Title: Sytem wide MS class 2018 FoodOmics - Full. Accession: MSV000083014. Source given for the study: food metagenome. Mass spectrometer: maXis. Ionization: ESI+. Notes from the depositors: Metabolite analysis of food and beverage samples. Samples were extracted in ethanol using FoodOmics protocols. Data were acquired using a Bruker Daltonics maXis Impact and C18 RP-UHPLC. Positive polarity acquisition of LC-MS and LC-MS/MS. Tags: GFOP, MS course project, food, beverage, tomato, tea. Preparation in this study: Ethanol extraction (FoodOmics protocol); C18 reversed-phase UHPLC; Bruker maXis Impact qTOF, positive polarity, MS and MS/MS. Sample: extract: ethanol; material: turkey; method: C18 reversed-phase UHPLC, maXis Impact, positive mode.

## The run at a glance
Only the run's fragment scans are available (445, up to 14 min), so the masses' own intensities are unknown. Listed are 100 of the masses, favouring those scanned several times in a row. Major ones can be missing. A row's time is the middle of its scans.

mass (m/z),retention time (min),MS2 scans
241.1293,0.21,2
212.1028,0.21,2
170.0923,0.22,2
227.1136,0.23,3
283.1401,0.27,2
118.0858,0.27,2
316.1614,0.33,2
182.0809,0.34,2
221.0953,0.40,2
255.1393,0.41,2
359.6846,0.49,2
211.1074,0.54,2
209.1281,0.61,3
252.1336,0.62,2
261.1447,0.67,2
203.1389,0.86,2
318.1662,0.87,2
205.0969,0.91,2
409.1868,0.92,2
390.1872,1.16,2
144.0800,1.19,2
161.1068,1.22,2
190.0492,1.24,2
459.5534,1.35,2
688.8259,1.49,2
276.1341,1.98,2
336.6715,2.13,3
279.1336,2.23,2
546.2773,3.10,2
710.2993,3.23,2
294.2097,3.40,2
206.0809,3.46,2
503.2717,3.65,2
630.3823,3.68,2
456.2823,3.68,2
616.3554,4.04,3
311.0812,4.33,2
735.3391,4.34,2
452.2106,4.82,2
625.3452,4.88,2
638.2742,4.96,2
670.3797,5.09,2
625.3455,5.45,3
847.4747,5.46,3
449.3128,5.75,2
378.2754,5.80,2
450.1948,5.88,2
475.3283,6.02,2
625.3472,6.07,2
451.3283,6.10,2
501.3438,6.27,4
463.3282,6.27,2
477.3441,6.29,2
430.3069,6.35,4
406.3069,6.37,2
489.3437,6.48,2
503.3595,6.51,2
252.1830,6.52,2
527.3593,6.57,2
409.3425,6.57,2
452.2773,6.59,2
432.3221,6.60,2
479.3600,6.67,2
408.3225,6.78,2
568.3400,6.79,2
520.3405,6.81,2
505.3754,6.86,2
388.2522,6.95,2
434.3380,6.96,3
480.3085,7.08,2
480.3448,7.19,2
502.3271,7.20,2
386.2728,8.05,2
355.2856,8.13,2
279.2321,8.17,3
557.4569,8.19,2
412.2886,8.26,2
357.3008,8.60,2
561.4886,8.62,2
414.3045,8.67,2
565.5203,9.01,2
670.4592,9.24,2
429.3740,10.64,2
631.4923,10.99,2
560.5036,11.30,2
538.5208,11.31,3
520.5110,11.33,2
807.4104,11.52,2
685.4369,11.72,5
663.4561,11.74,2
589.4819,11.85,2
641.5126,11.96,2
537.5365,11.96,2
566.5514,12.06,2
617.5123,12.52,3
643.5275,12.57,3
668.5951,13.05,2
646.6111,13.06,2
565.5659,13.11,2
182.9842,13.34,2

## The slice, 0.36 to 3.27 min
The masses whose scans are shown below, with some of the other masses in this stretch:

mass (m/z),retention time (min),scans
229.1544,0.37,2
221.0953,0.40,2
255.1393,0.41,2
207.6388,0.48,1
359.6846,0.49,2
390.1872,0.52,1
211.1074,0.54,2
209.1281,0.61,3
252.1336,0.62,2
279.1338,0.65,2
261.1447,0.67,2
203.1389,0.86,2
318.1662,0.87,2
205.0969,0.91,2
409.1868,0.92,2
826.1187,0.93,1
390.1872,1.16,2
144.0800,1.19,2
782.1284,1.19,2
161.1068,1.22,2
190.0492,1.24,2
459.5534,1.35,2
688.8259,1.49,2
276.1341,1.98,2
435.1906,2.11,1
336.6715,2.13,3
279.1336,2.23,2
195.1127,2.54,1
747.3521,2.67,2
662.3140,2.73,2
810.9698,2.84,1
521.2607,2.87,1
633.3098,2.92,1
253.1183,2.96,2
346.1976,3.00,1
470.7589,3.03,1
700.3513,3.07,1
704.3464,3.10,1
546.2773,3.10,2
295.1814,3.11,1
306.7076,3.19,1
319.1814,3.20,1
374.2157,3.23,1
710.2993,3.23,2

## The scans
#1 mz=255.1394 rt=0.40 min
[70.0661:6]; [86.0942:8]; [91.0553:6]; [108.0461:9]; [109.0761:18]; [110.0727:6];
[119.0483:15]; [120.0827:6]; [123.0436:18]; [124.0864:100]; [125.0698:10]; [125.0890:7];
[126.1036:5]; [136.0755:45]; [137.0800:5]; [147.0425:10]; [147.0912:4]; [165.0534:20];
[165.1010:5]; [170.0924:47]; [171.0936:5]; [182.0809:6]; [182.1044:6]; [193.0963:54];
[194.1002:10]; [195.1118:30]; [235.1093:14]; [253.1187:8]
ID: Fragments with one fitting formula: 124.0864 C6H10N3+. No formula scored well. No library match.

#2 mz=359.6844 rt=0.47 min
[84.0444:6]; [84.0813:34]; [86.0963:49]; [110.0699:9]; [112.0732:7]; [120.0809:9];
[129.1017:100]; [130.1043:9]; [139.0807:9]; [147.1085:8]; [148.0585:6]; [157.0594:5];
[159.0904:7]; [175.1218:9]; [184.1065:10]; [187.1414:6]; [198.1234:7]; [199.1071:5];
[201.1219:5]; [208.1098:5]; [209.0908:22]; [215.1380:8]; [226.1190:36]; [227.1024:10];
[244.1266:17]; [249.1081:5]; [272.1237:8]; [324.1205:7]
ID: Fragments with one fitting formula: 159.0904 C10H11N2+, 120.0809 C8H10N+, 86.0963 C5H12N+, 84.0813 C5H10N+, 84.0444 C4H6NO+. Commonly read as 86.0963 (leucine or isoleucine immonium), 84.0813 (lysine or pipecolate immonium), though other structures fit. No formula scored well. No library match.

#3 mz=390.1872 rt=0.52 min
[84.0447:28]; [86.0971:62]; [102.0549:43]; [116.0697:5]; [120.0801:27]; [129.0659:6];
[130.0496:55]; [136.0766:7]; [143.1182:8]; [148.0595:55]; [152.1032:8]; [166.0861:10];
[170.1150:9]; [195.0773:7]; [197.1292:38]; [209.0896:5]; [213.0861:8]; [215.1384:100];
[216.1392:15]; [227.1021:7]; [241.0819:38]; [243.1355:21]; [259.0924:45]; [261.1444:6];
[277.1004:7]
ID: [M+H]+ of C16H27N3O8; a weak lead is Glu-Leu-Glu, CC(C)CC(NC(=O)C(N)CCC(=O)O)C(=O)NC(CCC(=O)O)C(=O)O or something close to it. Confidence 0.51. Class: Polypeptides.
Annotated peaks: 84.0447 C4H6NO+; 86.0971 C5H12N+; 102.0549 C4H8NO2+; 116.0697 C5H10NO2+; 120.0801 C8H10N+; 129.0659 C5H9N2O2+; 130.0496 C5H8NO3+; 143.1182 C7H15N2O+; 148.0595 C5H10NO4+; 152.1032 C4H14N3O3+; 166.0861 C9H12NO2+; 213.0861 C9H13N2O4+; 215.1384 C10H19N2O3+; 227.1021 C10H15N2O4+; 241.0819 C10H13N2O5+; 243.1355 C14H17N3O+•; 259.0924 C10H15N2O6+; 261.1444 C11H21N2O5+

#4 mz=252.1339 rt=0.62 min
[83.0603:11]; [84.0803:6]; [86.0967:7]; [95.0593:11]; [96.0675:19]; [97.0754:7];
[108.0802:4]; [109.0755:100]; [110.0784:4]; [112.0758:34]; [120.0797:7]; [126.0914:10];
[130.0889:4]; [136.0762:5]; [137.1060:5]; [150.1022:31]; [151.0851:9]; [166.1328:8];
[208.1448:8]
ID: Formula candidates: C12H18N3O3+, score 0.75. Top candidate: [M+H]+ of C12H17N3O3. If C12H18N3O3+: fragments: 208.1448 C11H18N3O+, 166.1328 C9H16N3+, 150.1022 C8H12N3+, 137.1060 C8H13N2+, 136.0762 C8H10NO+, 126.0914 C7H12NO+, 120.0797 C8H10N+, 112.0758 C6H10NO+, 109.0755 C6H9N2+, 108.0802 C7H10N+, 97.0754 C5H9N2+, 95.0593 C5H7N2+, 86.0967 C5H12N+, 84.0803 C5H10N+, 83.0603 C4H7N2+. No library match.

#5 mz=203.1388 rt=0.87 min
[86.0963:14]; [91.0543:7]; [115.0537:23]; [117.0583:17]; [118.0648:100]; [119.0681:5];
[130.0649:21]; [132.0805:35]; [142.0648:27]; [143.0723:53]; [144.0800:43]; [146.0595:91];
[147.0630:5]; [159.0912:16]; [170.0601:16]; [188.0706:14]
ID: [M+H]+ of C9H18N2O3; a weak lead is Ala-Leu, CC(C)CC(NC(=O)C(C)N)C(=O)O or something close to it. Some main peaks are unassigned, so the spectrum may be mixed.

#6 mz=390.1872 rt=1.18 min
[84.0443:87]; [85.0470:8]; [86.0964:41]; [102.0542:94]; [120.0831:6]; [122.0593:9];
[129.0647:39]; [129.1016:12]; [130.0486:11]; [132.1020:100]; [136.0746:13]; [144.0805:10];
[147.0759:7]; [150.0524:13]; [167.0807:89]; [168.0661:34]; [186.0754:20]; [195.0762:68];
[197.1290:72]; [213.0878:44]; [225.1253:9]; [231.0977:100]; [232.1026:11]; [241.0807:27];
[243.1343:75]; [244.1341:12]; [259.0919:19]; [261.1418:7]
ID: [M+H]+ of C16H27N3O8; a weak lead is Glu-Glu-Ile, CCC(C)C(NC(=O)C(CCC(=O)O)NC(=O)C(N)CCC(=O)O)C(=O)O or something close to it. Confidence 0.52.
Annotated peaks: 84.0443 C4H6NO+; 86.0964 C5H12N+; 102.0542 C4H8NO2+; 122.0593 C7H8NO+; 129.0647 C5H9N2O2+; 129.1016 C6H13N2O+; 130.0486 C5H8NO3+; 132.1020 C6H14NO2+; 136.0746 C8H10NO+; 144.0805 C10H10N+; 147.0759 C5H11N2O3+; 167.0807 C8H11N2O2+; 168.0661 C8H10NO3+; 186.0754 C8H12NO4+; 195.0762 C9H11N2O3+; 197.1290 C10H17N2O2+; 231.0977 C9H15N2O5+; 241.0807 C10H13N2O5+; 243.1343 C11H19N2O4+; 259.0919 C10H15N2O6+

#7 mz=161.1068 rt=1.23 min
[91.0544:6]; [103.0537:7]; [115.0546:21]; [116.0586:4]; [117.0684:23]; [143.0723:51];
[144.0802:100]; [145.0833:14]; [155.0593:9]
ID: [M+H]+ of C10H12N2, probably Tryptamine, NCCc1c[nH]c2ccccc12. Confidence 0.83. Class: Indoles and derivatives.
Annotated peaks: 91.0544 C7H7+; 103.0537 C8H7+; 115.0546 C9H7+; 143.0723 C10H9N+•; 144.0802 C10H10N+
Possible structures for C10H12N2 [M+H]+ (probability): Tryptamine, NCCc1c[nH]c2ccccc12, p=83%; something else, p=17%

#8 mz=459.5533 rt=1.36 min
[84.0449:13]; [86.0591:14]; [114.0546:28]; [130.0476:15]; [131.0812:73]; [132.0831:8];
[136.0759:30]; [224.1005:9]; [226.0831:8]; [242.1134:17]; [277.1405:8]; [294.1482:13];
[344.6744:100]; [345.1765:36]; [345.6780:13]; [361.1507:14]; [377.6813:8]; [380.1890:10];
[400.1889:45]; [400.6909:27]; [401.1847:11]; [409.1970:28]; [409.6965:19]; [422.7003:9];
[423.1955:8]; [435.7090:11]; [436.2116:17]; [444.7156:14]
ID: Fragments with one fitting formula: 136.0759 C8H10NO+, 131.0812 C5H11N2O2+, 114.0546 C5H8NO2+, 86.0591 C4H8NO+, 84.0449 C4H6NO+. Commonly read as 136.0759 (tyrosine immonium), though other structures fit. No formula scored well. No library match.

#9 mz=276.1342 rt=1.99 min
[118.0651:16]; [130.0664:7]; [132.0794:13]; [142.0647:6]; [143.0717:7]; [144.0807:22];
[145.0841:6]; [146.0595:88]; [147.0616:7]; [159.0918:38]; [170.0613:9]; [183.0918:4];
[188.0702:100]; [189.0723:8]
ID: Likely Alanyl-tryptophan, CC(N)C(=O)NC(Cc1c[nH]c2ccccc12)C(=O)O or a close isomer (C14H17N3O3, [M+H]+). Confidence 0.71. Class: Carboxylic acids and derivatives.
Annotated peaks: 118.0651 C8H8N+; 142.0647 C10H8N+; 144.0807 C10H10N+; 146.0595 C9H8NO+; 159.0918 C10H11N2+; 183.0918 C12H11N2+; 188.0702 C11H10NO2+

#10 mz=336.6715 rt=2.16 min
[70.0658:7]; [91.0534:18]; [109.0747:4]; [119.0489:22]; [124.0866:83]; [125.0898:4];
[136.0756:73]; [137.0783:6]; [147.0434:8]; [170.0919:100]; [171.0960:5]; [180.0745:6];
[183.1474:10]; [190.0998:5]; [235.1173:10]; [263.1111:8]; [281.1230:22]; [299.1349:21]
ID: Fragments with one fitting formula: 136.0756 C8H10NO+, 91.0534 C7H7+, 70.0658 C4H8N+. Commonly read as 136.0756 (tyrosine immonium), 91.0534 (benzyl or tropylium), though other structures fit. No formula scored well. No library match.

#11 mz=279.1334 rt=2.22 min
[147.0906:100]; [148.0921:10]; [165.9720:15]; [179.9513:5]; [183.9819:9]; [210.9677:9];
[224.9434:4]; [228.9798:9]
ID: [M+H]+ of C14H18N2O4, probably alpha-ribazole, Cc1cc2ncn(C3OC(CO)C(O)C3O)c2cc1C. Confidence 0.77.
Annotated peaks: 147.0906 C9H11N2+ (piece *n1cnc2cc(C)c(C)cc21)
Possible structures for C14H18N2O4 [M+H]+ (probability): alpha-ribazole, Cc1cc2ncn(C3OC(CO)C(O)C3O)c2cc1C, p=77%; something else, p=23%

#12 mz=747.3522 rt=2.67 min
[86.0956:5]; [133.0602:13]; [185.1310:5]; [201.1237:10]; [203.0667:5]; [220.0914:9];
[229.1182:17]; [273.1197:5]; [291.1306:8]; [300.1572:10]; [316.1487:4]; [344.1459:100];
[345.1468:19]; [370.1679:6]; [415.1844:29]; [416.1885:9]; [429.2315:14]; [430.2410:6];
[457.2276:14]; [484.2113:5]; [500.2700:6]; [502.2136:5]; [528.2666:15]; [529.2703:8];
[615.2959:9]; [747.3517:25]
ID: Tentative composition C30H51N8O14+. Confidence 0.69.
Annotated peaks: 86.0956 C5H12N+; 133.0602 C4H9N2O3+; 185.1310 C14H17+; 201.1237 C9H17N2O3+; 220.0914 C7H14N3O5+; 316.1487 C13H22N3O6+; 415.1844 C22H27N2O6+; 747.3517 precursor

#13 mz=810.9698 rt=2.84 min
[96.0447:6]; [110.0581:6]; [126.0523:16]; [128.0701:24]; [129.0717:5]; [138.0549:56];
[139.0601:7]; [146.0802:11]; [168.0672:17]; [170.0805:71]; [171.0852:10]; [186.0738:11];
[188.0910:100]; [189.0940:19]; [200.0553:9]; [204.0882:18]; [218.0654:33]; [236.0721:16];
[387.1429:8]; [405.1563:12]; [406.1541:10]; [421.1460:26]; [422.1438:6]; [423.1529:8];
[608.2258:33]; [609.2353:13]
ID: Fragments with one fitting formula: 146.0802 C6H12NO3+, 138.0549 C7H8NO2+, 96.0447 C5H6NO+. No formula scored well. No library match.

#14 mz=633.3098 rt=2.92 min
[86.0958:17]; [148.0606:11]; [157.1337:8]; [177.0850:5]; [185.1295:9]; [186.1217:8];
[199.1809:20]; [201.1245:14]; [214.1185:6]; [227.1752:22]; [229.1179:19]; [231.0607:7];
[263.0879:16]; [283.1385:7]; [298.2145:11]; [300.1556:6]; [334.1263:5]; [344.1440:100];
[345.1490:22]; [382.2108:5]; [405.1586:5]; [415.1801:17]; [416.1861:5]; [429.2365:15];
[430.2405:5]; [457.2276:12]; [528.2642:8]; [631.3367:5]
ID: Tentative composition C26H45N6O12+. Confidence 0.69.
Annotated peaks: 86.0958 C5H12N+; 157.1337 C8H17N2O+; 199.1809 C11H23N2O+; 201.1245 C12H15N3+•; 214.1185 C9H16N3O3+; 227.1752 C12H23N2O2+; 300.1556 C13H22N3O5+; 429.2365 C24H33N2O5+; 528.2642 C23H38N5O9+

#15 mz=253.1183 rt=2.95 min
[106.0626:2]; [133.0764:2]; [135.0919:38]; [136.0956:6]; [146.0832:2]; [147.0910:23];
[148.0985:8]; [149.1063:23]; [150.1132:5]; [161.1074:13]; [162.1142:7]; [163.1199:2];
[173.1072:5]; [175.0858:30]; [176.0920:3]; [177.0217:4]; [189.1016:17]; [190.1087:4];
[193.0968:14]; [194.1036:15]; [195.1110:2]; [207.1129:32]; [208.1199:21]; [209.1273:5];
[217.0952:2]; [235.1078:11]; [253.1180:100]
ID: [M+H]+ of C12H16N2O4; best candidate, uncertain: 3-ethyl-2,5-pyrazinedipropanoic acid, CCc1nc(CCC(=O)O)cnc1CCC(=O)O. Confidence 0.56.
Annotated peaks: 133.0764 C8H9N2+; 135.0919 C8H11N2+; 147.0910 C9H11N2+; 148.0985 C9H12N2+•; 149.1063 C9H13N2+; 161.1074 C10H13N2+; 162.1142 C10H14N2+•; 173.1072 C11H13N2+; 175.0858 C10H11N2O+; 189.1016 C11H13N2O+; 190.1087 C11H14N2O+•; 193.0968 C10H13N2O2+; 194.1036 C10H14N2O2+•; 207.1129 C11H15N2O2+; 208.1199 C11H16N2O2+•; 209.1273 C11H17N2O2+; 235.1078 C12H15N2O3+; 253.1180 precursor
Possible structures for C12H16N2O4 [M+H]+ (probability): 3-ethyl-2,5-pyrazinedipropanoic acid, CCc1nc(CCC(=O)O)cnc1CCC(=O)O, p=56%; Cc1nc(CCC(=O)O)c(C)nc1CCC(=O)O, p=11%; something else, p=33%

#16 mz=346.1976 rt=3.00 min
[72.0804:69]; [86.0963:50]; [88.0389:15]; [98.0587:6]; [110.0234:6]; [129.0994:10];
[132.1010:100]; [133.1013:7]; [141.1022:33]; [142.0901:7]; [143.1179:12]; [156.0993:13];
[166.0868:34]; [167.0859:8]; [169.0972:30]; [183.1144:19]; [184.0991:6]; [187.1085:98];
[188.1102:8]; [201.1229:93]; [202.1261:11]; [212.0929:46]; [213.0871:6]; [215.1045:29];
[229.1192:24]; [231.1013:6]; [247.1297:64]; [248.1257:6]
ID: C15H28N3O6+; most likely C15H27N3O6 as [M+H]+. No structure assigned. Confidence 0.99.
Annotated peaks: 72.0804 C4H10N+; 86.0963 C5H12N+; 88.0389 C3H6NO2+; 110.0234 C5H4NO2+; 132.1010 C6H14NO2+; 133.1013 C10H13+; 141.1022 C7H13N2O+; 143.1179 C7H15N2O+; 166.0868 C9H12NO2+; 167.0859 C13H11+; 169.0972 C8H13N2O2+; 201.1229 C9H17N2O3+; 212.0929 C13H12N2O+•; 213.0871 C9H13N2O4+; 215.1045 C12H13N3O+•; 229.1192 C13H15N3O+•; 231.1013 C14H15O3+; 247.1297 C13H17N3O2+•
Possible structures for C15H27N3O6 [M+H]+ (probability): Val-Asp-Leu, CC(C)CC(NC(=O)C(CC(=O)O)NC(=O)C(N)C(C)C)C(=O)O, p=11%; something else, p=89%

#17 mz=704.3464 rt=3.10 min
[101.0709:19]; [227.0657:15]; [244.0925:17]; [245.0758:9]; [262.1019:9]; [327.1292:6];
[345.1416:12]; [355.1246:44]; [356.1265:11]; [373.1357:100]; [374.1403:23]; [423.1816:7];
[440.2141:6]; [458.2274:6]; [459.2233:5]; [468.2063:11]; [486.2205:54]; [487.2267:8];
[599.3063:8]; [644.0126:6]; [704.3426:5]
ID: C29H50N7O13+; most likely C29H49N7O13 as [M+H]+. No structure assigned. Confidence 0.87. Class: Polypeptides.
Annotated peaks: 101.0709 C4H9N2O+; 245.0758 C9H13N2O6+; 262.1019 C9H16N3O6+; 373.1357 C14H21N4O8+; 459.2233 C22H35O10+; 486.2205 C20H32N5O9+; 704.3426 precursor

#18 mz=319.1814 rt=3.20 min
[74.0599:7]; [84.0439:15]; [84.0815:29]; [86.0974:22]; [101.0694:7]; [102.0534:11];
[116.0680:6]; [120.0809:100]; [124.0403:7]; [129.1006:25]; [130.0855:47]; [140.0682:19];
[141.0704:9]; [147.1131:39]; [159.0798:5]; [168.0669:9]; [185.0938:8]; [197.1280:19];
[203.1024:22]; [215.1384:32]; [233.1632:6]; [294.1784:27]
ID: Fragments with one fitting formula: 120.0809 C8H10N+, 84.0439 C4H6NO+, 74.0599 C3H8NO+. Commonly read as 120.0809 (phenylalanine immonium), though other structures fit. No formula scored well. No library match.

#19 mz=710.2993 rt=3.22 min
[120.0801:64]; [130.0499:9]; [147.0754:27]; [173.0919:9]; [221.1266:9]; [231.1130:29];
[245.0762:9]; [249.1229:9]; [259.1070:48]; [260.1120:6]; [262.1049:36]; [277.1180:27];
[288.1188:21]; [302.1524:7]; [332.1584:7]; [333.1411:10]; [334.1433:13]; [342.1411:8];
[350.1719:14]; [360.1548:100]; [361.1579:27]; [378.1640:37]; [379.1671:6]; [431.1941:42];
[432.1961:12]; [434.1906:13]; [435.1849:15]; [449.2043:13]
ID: Fragments with one fitting formula: 147.0754 C5H11N2O3+, 130.0499 C5H8NO3+, 120.0801 C8H10N+. Commonly read as 120.0801 (phenylalanine immonium), though other structures fit. No formula scored well. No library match.

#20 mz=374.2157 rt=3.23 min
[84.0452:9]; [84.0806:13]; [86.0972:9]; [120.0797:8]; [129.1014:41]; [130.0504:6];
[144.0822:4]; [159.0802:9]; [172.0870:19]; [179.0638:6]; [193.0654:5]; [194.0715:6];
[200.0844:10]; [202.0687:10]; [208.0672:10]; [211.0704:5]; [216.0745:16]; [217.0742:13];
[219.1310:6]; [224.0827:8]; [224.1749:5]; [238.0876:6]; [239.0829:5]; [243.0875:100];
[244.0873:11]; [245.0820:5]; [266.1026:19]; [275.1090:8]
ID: Fragments with one fitting formula: 130.0504 C5H8NO3+, 120.0797 C8H10N+, 84.0806 C5H10N+. No formula scored well. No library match.

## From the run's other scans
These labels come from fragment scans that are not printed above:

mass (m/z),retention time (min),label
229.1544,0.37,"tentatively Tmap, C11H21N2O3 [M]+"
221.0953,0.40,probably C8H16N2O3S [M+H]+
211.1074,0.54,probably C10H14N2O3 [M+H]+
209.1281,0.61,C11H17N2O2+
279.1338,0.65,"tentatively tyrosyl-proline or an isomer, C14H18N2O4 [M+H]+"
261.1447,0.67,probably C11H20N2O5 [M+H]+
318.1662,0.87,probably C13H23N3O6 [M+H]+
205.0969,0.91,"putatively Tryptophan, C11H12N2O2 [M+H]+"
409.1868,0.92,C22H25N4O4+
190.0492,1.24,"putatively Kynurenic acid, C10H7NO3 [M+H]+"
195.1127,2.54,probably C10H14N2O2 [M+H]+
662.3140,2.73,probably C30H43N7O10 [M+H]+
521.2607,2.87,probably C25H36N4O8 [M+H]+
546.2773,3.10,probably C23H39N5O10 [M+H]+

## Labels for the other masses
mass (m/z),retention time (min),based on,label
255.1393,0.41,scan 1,unassigned
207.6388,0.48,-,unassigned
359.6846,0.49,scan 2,unassigned
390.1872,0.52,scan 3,"tentatively Glu-Leu-Glu or an isomer, C16H27N3O8 [M+H]+"
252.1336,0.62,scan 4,unassigned
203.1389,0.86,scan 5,"tentatively Ala-Leu or an isomer, C9H18N2O3 [M+H]+ (the spectrum may be mixed)"
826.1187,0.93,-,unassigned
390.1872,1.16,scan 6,"tentatively Glu-Glu-Ile or an isomer, C16H27N3O8 [M+H]+"
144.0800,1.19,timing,probably [M+H-NH3]+ of the molecule that gives 161.1068 (likely Tryptamine)
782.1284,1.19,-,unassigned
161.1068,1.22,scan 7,"likely Tryptamine, C10H12N2 [M+H]+"
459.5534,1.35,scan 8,unassigned
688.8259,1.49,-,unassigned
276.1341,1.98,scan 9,"likely Alanyl-tryptophan or an isomer, C14H17N3O3 [M+H]+"
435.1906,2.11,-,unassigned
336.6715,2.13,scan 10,unassigned
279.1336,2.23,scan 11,"likely alpha-ribazole, C14H18N2O4 [M+H]+"
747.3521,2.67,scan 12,tentatively C30H51N8O14+
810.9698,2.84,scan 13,unassigned
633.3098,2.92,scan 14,tentatively C26H45N6O12+
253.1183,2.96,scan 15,"tentatively 3-ethyl-2,5-pyrazinedipropanoic acid, C12H16N2O4 [M+H]+"
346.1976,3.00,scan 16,probably C15H27N3O6 [M+H]+
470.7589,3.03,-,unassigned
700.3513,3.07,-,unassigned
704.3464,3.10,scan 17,probably C29H49N7O13 [M+H]+
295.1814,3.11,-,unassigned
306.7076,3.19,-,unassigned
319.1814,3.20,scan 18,unassigned
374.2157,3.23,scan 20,unassigned
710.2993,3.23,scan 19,unassigned

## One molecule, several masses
- At 1.22 min, 2 masses probably come from one molecule, likely Tryptamine (C10H12N2): 161.1068 [M+H]+ and 144.0800 [M+H-NH3]+.